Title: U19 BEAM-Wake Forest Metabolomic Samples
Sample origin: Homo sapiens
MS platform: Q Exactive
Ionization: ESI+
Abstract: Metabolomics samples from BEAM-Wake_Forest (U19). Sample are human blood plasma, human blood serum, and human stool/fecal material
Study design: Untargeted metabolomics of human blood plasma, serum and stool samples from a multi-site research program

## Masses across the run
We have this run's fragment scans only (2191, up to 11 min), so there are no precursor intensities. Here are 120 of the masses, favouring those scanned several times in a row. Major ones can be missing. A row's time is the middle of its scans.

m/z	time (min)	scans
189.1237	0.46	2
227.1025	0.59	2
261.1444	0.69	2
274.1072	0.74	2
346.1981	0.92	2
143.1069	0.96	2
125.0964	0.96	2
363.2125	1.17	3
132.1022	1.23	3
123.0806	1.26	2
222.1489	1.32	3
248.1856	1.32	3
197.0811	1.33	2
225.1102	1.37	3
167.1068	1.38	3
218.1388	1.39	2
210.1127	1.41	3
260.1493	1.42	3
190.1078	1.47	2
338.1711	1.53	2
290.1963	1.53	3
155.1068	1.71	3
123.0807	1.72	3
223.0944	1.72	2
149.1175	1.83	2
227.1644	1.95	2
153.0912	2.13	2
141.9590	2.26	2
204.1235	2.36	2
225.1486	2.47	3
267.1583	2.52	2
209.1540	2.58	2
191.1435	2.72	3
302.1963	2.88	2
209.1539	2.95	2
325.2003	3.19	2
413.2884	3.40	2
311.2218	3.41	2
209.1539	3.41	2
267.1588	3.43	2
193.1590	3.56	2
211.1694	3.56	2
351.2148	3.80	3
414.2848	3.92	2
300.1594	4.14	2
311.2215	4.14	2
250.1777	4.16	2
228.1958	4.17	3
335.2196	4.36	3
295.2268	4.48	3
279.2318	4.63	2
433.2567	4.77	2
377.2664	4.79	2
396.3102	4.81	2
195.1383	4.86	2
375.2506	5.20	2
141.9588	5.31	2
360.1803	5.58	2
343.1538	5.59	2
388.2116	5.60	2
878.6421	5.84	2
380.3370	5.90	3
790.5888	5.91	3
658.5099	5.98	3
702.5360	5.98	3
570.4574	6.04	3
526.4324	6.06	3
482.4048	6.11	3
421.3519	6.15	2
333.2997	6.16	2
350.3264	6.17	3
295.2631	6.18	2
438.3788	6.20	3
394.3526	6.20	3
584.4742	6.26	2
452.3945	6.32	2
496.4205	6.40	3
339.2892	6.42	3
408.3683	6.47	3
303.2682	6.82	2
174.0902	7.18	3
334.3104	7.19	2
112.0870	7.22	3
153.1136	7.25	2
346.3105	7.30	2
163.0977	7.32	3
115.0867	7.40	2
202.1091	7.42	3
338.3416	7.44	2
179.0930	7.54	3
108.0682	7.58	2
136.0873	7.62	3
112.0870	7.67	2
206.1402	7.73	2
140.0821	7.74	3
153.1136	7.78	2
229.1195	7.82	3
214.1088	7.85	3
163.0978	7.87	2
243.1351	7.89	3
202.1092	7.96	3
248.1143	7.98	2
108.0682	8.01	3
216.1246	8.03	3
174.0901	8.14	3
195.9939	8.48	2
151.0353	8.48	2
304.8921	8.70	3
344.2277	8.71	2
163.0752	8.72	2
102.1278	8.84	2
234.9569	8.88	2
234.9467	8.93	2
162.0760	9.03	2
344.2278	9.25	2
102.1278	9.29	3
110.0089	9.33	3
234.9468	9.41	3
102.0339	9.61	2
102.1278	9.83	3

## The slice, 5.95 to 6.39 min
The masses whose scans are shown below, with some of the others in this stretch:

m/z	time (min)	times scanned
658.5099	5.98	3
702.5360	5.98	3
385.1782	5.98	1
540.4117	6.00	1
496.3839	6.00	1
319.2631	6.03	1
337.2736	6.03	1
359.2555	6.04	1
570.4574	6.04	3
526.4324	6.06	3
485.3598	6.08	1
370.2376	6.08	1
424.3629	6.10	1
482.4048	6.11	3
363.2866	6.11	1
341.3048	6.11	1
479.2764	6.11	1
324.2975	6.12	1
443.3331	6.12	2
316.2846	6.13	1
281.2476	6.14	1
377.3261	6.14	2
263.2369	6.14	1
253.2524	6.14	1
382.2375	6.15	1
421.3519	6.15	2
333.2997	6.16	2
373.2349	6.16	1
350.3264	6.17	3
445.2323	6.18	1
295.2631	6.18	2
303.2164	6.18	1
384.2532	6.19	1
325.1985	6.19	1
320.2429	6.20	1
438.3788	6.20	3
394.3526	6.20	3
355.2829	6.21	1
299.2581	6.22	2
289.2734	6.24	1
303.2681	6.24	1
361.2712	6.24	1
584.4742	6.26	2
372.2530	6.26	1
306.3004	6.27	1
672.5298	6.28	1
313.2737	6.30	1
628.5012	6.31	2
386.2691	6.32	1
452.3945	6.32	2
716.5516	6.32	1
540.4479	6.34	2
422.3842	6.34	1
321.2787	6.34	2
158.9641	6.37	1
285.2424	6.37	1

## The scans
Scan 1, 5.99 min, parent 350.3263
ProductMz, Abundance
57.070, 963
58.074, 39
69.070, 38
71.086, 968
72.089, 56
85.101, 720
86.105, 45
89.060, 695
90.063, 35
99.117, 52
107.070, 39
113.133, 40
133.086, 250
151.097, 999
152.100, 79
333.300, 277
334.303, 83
Tentatively 2-[2-(2-tridecoxyethoxy)ethoxy]ethanol, CCCCCCCCCCCCCOCCOCCOCCO or a related isomer (C19H40O4, [M+NH4]+). Likely class: Organooxygen compounds.
Peak assignments: 57.070 = C4H9+; 71.086 = C5H11+; 85.101 = C6H13+; 99.117 = C7H15+; 113.133 = C8H17+; 151.097 = C6H15O4+; 333.300 = C19H41O4+

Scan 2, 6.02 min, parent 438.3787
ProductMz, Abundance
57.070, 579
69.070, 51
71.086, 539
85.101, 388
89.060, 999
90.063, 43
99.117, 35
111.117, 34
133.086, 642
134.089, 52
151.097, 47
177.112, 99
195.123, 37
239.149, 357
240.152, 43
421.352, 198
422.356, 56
Likely formula C23H48O6 ([M+NH4]+, ion C23H52NO6+).
Peak assignments: 57.070 = C4H9+; 69.070 = C5H9+; 71.086 = C5H11+; 85.101 = C6H13+; 151.097 = C6H15O4+; 239.149 = C10H23O6+; 421.352 = C23H49O6+

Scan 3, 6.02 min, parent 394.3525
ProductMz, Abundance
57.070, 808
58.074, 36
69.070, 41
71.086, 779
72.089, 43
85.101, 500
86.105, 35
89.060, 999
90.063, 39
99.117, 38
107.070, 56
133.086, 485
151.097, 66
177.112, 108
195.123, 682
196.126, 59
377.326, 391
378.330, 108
Likely formula C21H44O5 ([M+NH4]+, ion C21H48NO5+).
Peak assignments: 57.070 = C4H9+; 69.070 = C5H9+; 71.086 = C5H11+; 85.101 = C6H13+; 107.070 = C4H11O3+; 151.097 = C6H15O4+; 195.123 = C8H19O5+; 377.326 = C21H45O5+

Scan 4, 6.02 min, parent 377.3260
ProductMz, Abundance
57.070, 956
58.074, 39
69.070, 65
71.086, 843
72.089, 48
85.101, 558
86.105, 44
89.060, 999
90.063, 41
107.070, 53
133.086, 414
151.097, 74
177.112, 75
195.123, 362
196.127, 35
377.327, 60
Appears at about the same time as scan 3, and the two masses fit one molecule, C21H44O5, as [M+NH4]+ there and [M+H]+ here. Tentatively 2-[2-[2-(2-tridecoxyethoxy)ethoxy]ethoxy]ethanol, CCCCCCCCCCCCCOCCOCCOCCOCCO or a related isomer (C21H44O5, [M+H]+). Likely class: Organooxygen compounds.
Peak assignments: 57.070 = C4H9+; 69.070 = C5H9+; 71.086 = C5H11+; 85.101 = C6H13+; 107.070 = C4H11O3+; 151.097 = C6H15O4+; 195.123 = C8H19O5+; 377.327 = precursor

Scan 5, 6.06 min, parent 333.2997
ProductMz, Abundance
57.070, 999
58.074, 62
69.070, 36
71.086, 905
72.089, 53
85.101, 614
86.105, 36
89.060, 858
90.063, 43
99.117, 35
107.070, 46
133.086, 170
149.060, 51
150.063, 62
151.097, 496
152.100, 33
Elutes with scan 1, and together they fit one molecule, C19H40O4, as [M+NH4]+ there and [M+H]+ here. Tentatively 2-[2-(2-tridecoxyethoxy)ethoxy]ethanol, CCCCCCCCCCCCCOCCOCCOCCO or a related isomer (C19H40O4, [M+H]+). Likely class: Organooxygen compounds.
Peak assignments: 57.070 = C4H9+; 71.086 = C5H11+; 85.101 = C6H13+; 107.070 = C4H11O3+; 151.097 = C6H15O4+

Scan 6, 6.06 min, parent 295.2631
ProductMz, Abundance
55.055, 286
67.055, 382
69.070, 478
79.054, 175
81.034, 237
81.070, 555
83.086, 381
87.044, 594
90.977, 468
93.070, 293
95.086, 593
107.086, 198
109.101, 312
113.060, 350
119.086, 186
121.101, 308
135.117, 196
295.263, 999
Composition C19H35O2+; not identified further.
Peak assignments: 55.055 = C4H7+; 67.055 = C5H7+; 69.070 = C5H9+; 79.054 = C6H7+; 81.034 = C5H5O+; 81.070 = C6H9+; 83.086 = C6H11+; 87.044 = C4H7O2+; 93.070 = C7H9+; 95.086 = C7H11+; 107.086 = C8H11+; 109.101 = C8H13+; 113.060 = C6H9O2+; 119.086 = C9H11+; 121.101 = C9H13+; 135.117 = C10H15+; 295.263 = precursor

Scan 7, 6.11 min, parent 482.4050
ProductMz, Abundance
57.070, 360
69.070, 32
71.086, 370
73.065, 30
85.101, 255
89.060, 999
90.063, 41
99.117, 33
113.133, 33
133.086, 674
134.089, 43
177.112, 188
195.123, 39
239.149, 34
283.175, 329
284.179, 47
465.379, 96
Likely formula C25H52O7 ([M+NH4]+, ion C25H56NO7+). Likely class: Organooxygen compounds.
Peak assignments: 57.070 = C4H9+; 71.086 = C5H11+; 85.101 = C6H13+; 283.175 = C12H27O7+; 465.379 = C25H53O7+

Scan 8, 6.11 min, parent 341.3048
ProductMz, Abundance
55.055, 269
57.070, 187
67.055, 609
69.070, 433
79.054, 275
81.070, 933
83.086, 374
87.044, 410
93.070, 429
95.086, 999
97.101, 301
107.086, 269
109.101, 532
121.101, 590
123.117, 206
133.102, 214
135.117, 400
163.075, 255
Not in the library, but it fragments like FA 22:1 offset by +1.9793 = +O -CH2. That gives C21H40O3 ([M+H]+). Treat the relationship as a lead only.
Peak assignments: 55.055 = C4H7+; 57.070 = C4H9+; 67.055 = C5H7+; 69.070 = C5H9+; 79.054 = C6H7+; 81.070 = C6H9+; 83.086 = C6H11+; 87.044 = C4H7O2+; 93.070 = C7H9+; 95.086 = C7H11+; 97.101 = C7H13+; 107.086 = C8H11+; 109.101 = C8H13+; 121.101 = C9H13+; 123.117 = C9H15+; 135.117 = C10H15+

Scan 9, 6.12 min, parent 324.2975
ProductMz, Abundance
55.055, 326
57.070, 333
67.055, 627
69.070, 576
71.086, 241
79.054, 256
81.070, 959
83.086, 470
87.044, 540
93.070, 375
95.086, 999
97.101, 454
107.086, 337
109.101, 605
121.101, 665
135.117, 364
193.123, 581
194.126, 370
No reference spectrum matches. Formula: undetermined. Low-mass fragments fit 121.101 C9H13+, 109.101 C8H13+, 107.086 C8H11+, 97.101 C7H13+, 95.086 C7H11+, 93.070 C7H9+, 87.044 C4H7O2+, 83.086 C6H11+, 81.070 C6H9+, 79.054 C6H7+, 71.086 C5H11+, 69.070 C5H9+, 67.055 C5H7+, 57.070 C4H9+, 55.055 C4H7+.

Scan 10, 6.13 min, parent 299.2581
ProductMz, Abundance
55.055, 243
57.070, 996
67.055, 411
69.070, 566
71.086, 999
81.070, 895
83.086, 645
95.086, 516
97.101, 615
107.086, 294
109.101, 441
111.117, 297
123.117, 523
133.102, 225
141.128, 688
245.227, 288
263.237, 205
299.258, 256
Composition C18H35O3+; not identified further. Likely class: Fatty Acyls.
Peak assignments: 55.055 = C4H7+; 57.070 = C4H9+; 67.055 = C5H7+; 69.070 = C5H9+; 71.086 = C5H11+; 81.070 = C6H9+; 83.086 = C6H11+; 95.086 = C7H11+; 97.101 = C7H13+; 107.086 = C8H11+; 109.101 = C8H13+; 111.117 = C8H15+; 123.117 = C9H15+; 133.102 = C10H13+; 141.128 = C9H17O+; 245.227 = C18H29+; 263.237 = C18H31O+; 299.258 = precursor

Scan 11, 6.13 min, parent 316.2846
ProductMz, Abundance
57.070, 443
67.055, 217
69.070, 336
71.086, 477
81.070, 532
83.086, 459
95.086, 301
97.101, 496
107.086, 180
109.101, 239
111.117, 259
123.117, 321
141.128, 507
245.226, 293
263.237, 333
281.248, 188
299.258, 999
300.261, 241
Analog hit: Neodihydroprotolichesterinic acid | CC1C(=O)OC(CCCCCCCCCC(C)(C)C)C1C(=O)O | [M+NH4]+ | delta -27.9949 | -CO. Ion C18H38NO3+, neutral C18H34O3. Treat the relationship as a lead only.
Peak assignments: 57.070 = C4H9+; 67.055 = C5H7+; 69.070 = C5H9+; 71.086 = C5H11+; 81.070 = C6H9+; 83.086 = C6H11+; 95.086 = C7H11+; 97.101 = C7H13+; 107.086 = C8H11+; 109.101 = C8H13+; 111.117 = C8H15+; 123.117 = C9H15+; 245.226 = C18H29+; 263.237 = C18H31O+; 281.248 = C18H33O2+; 299.258 = C18H35O3+

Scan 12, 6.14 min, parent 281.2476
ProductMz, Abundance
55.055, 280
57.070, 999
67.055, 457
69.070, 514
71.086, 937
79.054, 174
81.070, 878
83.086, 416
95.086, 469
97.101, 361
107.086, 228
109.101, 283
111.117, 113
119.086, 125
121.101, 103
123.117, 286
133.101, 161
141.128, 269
Comes out with scan 11, and the two masses fit one molecule, C18H34O3, as [M+NH4]+ there and [M+H-H2O]+ here. So this ion is probably C18H33O2+.
Peak assignments: 55.055 = C4H7+; 57.070 = C4H9+; 67.055 = C5H7+; 69.070 = C5H9+; 71.086 = C5H11+; 79.054 = C6H7+; 81.070 = C6H9+; 83.086 = C6H11+; 95.086 = C7H11+; 97.101 = C7H13+; 107.086 = C8H11+; 109.101 = C8H13+; 111.117 = C8H15+; 119.086 = C9H11+; 121.101 = C9H13+; 123.117 = C9H15+; 133.101 = C10H13+; 141.128 = C9H17O+

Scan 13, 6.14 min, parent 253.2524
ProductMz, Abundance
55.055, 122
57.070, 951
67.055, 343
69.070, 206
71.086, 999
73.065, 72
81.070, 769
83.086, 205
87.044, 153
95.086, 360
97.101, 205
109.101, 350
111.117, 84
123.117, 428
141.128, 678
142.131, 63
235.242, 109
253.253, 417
Composition C17H33O+; not identified further.
Peak assignments: 55.055 = C4H7+; 57.070 = C4H9+; 67.055 = C5H7+; 69.070 = C5H9+; 71.086 = C5H11+; 73.065 = C4H9O+; 81.070 = C6H9+; 83.086 = C6H11+; 95.086 = C7H11+; 97.101 = C7H13+; 109.101 = C8H13+; 111.117 = C8H15+; 123.117 = C9H15+; 141.128 = C9H17O+; 235.242 = C17H31+; 253.253 = precursor

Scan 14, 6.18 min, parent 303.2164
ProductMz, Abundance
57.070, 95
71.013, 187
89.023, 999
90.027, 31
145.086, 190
Tentatively dibutyl 2-butoxybutanedioate, CCCCOC(=O)CC(OCCCC)C(=O)OCCCC (C16H30O5, [M+H]+).
Structure candidates for C16H30O5 [M+H]+, most likely first: dibutyl 2-butoxybutanedioate, CCCCOC(=O)CC(OCCCC)C(=O)OCCCC 60%; bis(2-methylpropyl) 2-(2-methylpropoxy)butanedioate, CC(C)COC(=O)CC(OCC(C)C)C(=O)OCC(C)C 9%; other 31%
Peak assignments: 57.070 = C4H9+; 71.013 = C3H3O2+; 89.023 = C3H5O3+; 145.086 = C7H13O3+

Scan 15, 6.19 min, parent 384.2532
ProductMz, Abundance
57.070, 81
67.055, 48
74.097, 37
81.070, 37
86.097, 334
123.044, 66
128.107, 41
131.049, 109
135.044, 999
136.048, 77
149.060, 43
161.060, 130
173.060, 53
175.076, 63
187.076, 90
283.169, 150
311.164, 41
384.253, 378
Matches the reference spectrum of guineensine. Formula C24H33NO3, ion [M+H]+, structure C(C=CC(=O)NCC(C)C)=CCCCCCCC=Cc1ccc2c(c1)OCO2. Chain isomers are possible.
Peak assignments: 57.070 = C4H9+; 67.055 = C5H7+; 74.097 = C4H12N+; 81.070 = C6H9+; 86.097 = C5H12N+; 123.044 = C7H7O2+; 128.107 = C7H14NO+; 131.049 = C9H7O+; 135.044 = C8H7O2+; 149.060 = C9H9O2+; 161.060 = C10H9O2+; 173.060 = C11H9O2+; 175.076 = C11H11O2+; 187.076 = C12H11O2+; 283.169 = C19H23O2+; 311.164 = C20H23O3+; 384.253 = precursor

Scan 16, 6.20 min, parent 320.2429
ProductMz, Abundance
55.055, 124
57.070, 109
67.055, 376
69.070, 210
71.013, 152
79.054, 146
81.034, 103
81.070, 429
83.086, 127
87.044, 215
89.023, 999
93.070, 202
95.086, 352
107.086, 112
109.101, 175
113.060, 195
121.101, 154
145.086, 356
Appears at about the same time as scan 14, and together they fit one molecule, C16H30O5, as [M+H]+ there and [M+NH4]+ here. So this ion is probably C16H34NO5+.
Peak assignments: 55.055 = C4H7+; 57.070 = C4H9+; 67.055 = C5H7+; 69.070 = C5H9+; 71.013 = C3H3O2+; 79.054 = C6H7+; 81.034 = C5H5O+; 81.070 = C6H9+; 83.086 = C6H11+; 87.044 = C4H7O2+; 89.023 = C3H5O3+; 93.070 = C7H9+; 95.086 = C7H11+; 107.086 = C8H11+; 109.101 = C8H13+; 113.060 = C6H9O2+; 121.101 = C9H13+; 145.086 = C7H13O3+

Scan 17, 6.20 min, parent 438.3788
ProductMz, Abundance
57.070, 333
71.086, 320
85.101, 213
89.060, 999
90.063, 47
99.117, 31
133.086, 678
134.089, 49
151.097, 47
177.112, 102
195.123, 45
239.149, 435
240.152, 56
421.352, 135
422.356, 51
Likely formula C23H48O6 ([M+NH4]+, ion C23H52NO6+). Likely class: Organooxygen compounds.
Peak assignments: 57.070 = C4H9+; 71.086 = C5H11+; 85.101 = C6H13+; 151.097 = C6H15O4+; 195.123 = C8H19O5+; 239.149 = C10H23O6+; 421.352 = C23H49O6+

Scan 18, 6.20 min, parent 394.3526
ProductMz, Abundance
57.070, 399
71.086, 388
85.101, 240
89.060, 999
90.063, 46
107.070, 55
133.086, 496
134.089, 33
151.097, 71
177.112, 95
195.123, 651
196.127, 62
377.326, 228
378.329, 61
Comes out with scan 4, and together they fit one molecule, C21H44O5, as [M+H]+ there and [M+NH4]+ here. So this ion is probably C21H48NO5+.
Peak assignments: 57.070 = C4H9+; 71.086 = C5H11+; 85.101 = C6H13+; 107.070 = C4H11O3+; 151.097 = C6H15O4+; 195.123 = C8H19O5+; 377.326 = C21H45O5+

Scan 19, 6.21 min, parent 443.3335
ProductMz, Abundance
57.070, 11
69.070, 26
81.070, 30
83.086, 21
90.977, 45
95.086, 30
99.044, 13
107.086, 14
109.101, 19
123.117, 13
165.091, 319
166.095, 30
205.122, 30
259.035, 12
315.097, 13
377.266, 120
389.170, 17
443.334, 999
Best ion formula, uncertain: C23H48NaO6+. This ion alone may not settle the call.
Peak assignments: 69.070 = C5H9+; 81.070 = C6H9+; 83.086 = C6H11+; 95.086 = C7H11+; 99.044 = C5H7O2+; 107.086 = C8H11+; 109.101 = C8H13+; 123.117 = C9H15+; 165.091 = C10H13O2+; 443.334 = precursor

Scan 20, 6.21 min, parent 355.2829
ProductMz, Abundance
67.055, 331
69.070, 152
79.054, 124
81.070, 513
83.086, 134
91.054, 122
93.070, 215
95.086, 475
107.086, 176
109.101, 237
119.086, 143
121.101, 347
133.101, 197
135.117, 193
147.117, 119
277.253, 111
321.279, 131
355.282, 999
This mass peaks at the same time as that of scan 1, and the two masses fit one molecule, C19H40O4, as [M+NH4]+ there and [M+Na]+ here. From this scan alone: [M+H]+ of C21H38O4. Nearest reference: MG 18:2; the fit is partial. (monoacylglycerol).
Peak assignments: 67.055 = C5H7+; 69.070 = C5H9+; 79.054 = C6H7+; 81.070 = C6H9+; 83.086 = C6H11+; 91.054 = C7H7+; 93.070 = C7H9+; 95.086 = C7H11+; 107.086 = C8H11+; 109.101 = C8H13+; 119.086 = C9H11+; 121.101 = C9H13+; 133.101 = C10H13+; 135.117 = C10H15+; 147.117 = C11H15+; 355.282 = precursor

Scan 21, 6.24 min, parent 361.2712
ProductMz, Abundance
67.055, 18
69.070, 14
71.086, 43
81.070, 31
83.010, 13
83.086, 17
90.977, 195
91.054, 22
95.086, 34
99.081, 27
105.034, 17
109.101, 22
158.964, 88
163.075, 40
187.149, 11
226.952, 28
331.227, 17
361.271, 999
Composition C21H38NaO3+; not identified further. This ion alone may not settle the call.

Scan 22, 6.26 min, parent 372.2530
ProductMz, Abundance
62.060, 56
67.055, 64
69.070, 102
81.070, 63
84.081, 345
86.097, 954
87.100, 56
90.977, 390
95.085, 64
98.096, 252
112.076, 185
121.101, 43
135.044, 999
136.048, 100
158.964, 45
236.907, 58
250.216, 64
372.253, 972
Likely formula C23H33NO3 ([M+H]+, ion C23H34NO3+). Likely class: Benzodioxoles.
Structure candidates for C23H33NO3 [M+H]+, most likely first: 11-(1,3-benzodioxol-5-yl)-1-piperidin-1-ylundec-10-en-1-one, O=C(CCCCCCCCC=Cc1ccc2c(c1)OCO2)N1CCCCC1 (in silico) 18%; other 82%
Peak assignments: 62.060 = C2H8NO+; 67.055 = C5H7+; 69.070 = C5H9+; 81.070 = C6H9+; 84.081 = C5H10N+; 86.097 = C5H12N+; 95.085 = C7H11+; 98.096 = C6H12N+; 112.076 = C6H10NO+; 121.101 = C9H13+; 135.044 = C8H7O2+; 250.216 = C16H28NO+; 372.253 = precursor

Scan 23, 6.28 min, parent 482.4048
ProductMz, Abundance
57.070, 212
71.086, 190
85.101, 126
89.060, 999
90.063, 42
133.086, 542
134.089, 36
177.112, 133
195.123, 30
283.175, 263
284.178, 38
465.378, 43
Likely formula C25H52O7 ([M+NH4]+, ion C25H56NO7+). Likely class: Organooxygen compounds.
Peak assignments: 57.070 = C4H9+; 71.086 = C5H11+; 85.101 = C6H13+; 283.175 = C12H27O7+; 465.378 = C25H53O7+

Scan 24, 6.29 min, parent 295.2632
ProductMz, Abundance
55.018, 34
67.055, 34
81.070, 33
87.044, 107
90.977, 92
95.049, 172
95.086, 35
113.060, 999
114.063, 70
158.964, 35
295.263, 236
Likely formula C19H34O2 ([M+H]+, ion C19H35O2+).
Peak assignments: 87.044 = C4H7O2+; 95.049 = C6H7O+; 113.060 = C6H9O2+; 295.263 = precursor

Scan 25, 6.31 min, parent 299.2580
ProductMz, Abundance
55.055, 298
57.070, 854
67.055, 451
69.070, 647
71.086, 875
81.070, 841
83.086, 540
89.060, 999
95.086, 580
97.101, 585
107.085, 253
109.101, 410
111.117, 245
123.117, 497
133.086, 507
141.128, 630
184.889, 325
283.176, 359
Likely formula C18H34O3 ([M+H]+, ion C18H35O3+).
Structure candidates for C18H34O3 [M+H]+, most likely first: FA 18:1+1O, CCCCCCCCC1OC1CCCCCCCC(=O)O 6%; 10-Oxooctadecanoic acid, CCCCCCCCC(=O)CCCCCCCCC(=O)O 4%; other 90%
Peak assignments: 55.055 = C4H7+; 57.070 = C4H9+; 67.055 = C5H7+; 69.070 = C5H9+; 71.086 = C5H11+; 81.070 = C6H9+; 83.086 = C6H11+; 95.086 = C7H11+; 97.101 = C7H13+; 107.085 = C8H11+; 109.101 = C8H13+; 111.117 = C8H15+; 123.117 = C9H15+; 141.128 = C9H17O+

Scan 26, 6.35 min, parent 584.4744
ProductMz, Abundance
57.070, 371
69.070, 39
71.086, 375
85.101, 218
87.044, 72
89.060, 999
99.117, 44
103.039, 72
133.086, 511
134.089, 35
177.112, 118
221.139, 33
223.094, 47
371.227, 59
Likely formula C30H62O9 ([M+NH4]+, ion C30H66NO9+). Likely class: Organooxygen compounds.
Structure candidates for C30H62O9 [M+NH4]+, most likely first: CCCCCCCCCCCCCCOCCOCCOCCOCCOCCOCCOCCOCCO 50%; other 50%
Peak assignments: 57.070 = C4H9+; 71.086 = C5H11+; 85.101 = C6H13+; 87.044 = C4H7O2+; 89.060 = C4H9O2+; 99.117 = C7H15+; 103.039 = C4H7O3+; 133.086 = C6H13O3+; 177.112 = C8H17O4+; 371.227 = C16H35O9+

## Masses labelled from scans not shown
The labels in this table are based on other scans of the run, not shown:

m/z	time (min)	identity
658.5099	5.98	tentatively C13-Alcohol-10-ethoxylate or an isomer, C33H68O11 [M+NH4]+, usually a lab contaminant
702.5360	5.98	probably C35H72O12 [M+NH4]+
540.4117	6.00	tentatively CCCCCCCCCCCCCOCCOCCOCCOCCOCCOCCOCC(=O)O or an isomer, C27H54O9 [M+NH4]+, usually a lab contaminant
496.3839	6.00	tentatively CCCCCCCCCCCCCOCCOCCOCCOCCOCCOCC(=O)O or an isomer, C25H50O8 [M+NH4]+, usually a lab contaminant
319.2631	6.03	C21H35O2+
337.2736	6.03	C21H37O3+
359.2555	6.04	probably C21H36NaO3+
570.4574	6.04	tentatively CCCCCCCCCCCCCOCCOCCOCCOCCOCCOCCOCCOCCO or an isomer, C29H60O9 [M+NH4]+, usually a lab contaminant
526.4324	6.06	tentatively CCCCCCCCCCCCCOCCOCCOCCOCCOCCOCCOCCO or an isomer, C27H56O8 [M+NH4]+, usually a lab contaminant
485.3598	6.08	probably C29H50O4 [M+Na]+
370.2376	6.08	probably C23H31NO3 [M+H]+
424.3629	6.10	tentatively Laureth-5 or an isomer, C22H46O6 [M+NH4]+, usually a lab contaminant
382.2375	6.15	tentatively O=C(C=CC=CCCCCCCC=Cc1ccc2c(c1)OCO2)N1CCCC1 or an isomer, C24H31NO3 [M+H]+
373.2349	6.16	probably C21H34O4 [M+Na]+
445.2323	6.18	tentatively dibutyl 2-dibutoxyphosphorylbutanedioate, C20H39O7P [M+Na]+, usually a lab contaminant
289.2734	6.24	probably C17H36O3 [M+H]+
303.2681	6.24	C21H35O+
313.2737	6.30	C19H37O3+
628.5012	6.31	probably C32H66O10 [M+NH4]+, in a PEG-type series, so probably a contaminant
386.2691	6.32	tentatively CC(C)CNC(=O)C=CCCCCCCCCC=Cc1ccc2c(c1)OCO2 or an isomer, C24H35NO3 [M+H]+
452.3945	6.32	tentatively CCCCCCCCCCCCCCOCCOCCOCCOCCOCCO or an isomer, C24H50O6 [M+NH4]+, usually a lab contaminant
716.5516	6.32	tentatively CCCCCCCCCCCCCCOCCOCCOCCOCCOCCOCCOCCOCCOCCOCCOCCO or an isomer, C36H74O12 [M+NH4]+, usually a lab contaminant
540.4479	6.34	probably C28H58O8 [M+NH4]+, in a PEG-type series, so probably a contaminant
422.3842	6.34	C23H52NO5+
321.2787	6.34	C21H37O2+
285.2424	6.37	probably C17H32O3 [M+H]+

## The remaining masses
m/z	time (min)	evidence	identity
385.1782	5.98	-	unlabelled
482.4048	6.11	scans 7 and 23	probably C25H52O7 [M+NH4]+, in a PEG-type series, so probably a contaminant
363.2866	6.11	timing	probably [M+Na]+ of the molecule that gives 341.3048 (C21H40O3)
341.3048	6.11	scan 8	probably C21H40O3 [M+H]+
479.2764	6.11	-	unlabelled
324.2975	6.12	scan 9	unlabelled
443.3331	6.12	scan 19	tentatively C23H48NaO6+
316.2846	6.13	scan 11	probably C18H34O3 [M+NH4]+
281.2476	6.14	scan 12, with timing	probably [M+H-H2O]+ of the molecule that gives 316.2846 (C18H34O3)
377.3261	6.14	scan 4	tentatively 2-[2-[2-(2-tridecoxyethoxy)ethoxy]ethoxy]ethanol or an isomer, C21H44O5 [M+H]+, usually a lab contaminant
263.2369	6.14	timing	probably [M+H-2H2O]+ of the molecule that gives 316.2846 (C18H34O3)
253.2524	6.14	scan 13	C17H33O+
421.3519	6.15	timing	probably [M+H]+ of the molecule that gives 438.3788 (C23H48O6), in a PEG-type series, so probably a contaminant
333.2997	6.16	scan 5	tentatively 2-[2-(2-tridecoxyethoxy)ethoxy]ethanol or an isomer, C19H40O4 [M+H]+, usually a lab contaminant
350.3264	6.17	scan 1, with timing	probably [M+NH4]+ of the molecule that gives 333.2997 (tentatively 2-[2-(2-tridecoxyethoxy)ethoxy]ethanol or an isomer), usually a lab contaminant
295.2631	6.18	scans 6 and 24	probably C19H34O2 [M+H]+
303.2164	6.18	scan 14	tentatively dibutyl 2-butoxybutanedioate, C16H30O5 [M+H]+, usually a lab contaminant
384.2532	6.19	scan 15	putatively guineensine or an isomer, C24H33NO3 [M+H]+
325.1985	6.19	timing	probably [M+Na]+ of the molecule that gives 303.2164 (tentatively dibutyl 2-butoxybutanedioate), usually a lab contaminant
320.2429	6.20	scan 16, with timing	probably [M+NH4]+ of the molecule that gives 303.2164 (tentatively dibutyl 2-butoxybutanedioate), usually a lab contaminant
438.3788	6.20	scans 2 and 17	probably C23H48O6 [M+NH4]+, in a PEG-type series, so probably a contaminant
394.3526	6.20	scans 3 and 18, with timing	probably [M+NH4]+ of the molecule that gives 377.3261 (C21H44O5), usually a lab contaminant
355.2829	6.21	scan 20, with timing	tentatively MG 18:2 or an isomer, C21H38O4 [M+H]+, though it may just be [M+Na]+ of the molecule that gives 333.2997 (tentatively 2-[2-(2-tridecoxyethoxy)ethoxy]ethanol or an isomer), usually a lab contaminant
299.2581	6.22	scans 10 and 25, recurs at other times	probably C18H34O3 [M+H]+ (perhaps background, or a peak's tail)
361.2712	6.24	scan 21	probably C21H38NaO3+
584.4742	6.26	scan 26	probably C30H62O9 [M+NH4]+, in a PEG-type series, so probably a contaminant
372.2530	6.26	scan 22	probably C23H33NO3 [M+H]+
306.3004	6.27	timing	probably [M+NH4]+ of the molecule that gives 289.2734 (C17H36O3)
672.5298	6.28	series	likely an ethoxylated polymer, in a series 44.026 Da apart in neutral mass
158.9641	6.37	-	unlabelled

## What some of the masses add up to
- At 6.11 min, 2 masses probably come from one molecule, C21H40O3: 341.3048 [M+H]+ and 363.2866 [M+Na]+.
- At 6.13 min, 3 masses probably come from one molecule, C18H34O3: 316.2846 [M+NH4]+, 281.2476 [M+H-H2O]+ and 263.2369 [M+H-2H2O]+.
- At 6.14 min, 2 masses probably come from one molecule, tentatively 2-[2-[2-(2-tridecoxyethoxy)ethoxy]ethoxy]ethanol or an isomer (C21H44O5), usually a lab contaminant: 377.3261 [M+H]+ and 394.3526 [M+NH4]+.
- At 6.16 min, 2 masses probably come from one molecule, tentatively 2-[2-(2-tridecoxyethoxy)ethoxy]ethanol or an isomer (C19H40O4), usually a lab contaminant: 333.2997 [M+H]+ and 350.3264 [M+NH4]+.
- At 6.18 min, 3 masses probably come from one molecule, tentatively dibutyl 2-butoxybutanedioate (C16H30O5), usually a lab contaminant: 303.2164 [M+H]+, 325.1985 [M+Na]+ and 320.2429 [M+NH4]+.
- At 6.20 min, 2 masses probably come from one molecule, C23H48O6, in a PEG-type series, so probably a contaminant: 438.3788 [M+NH4]+ and 421.3519 [M+H]+.
- At 6.24 min, 2 masses probably come from one molecule, C17H36O3: 289.2734 [M+H]+ and 306.3004 [M+NH4]+.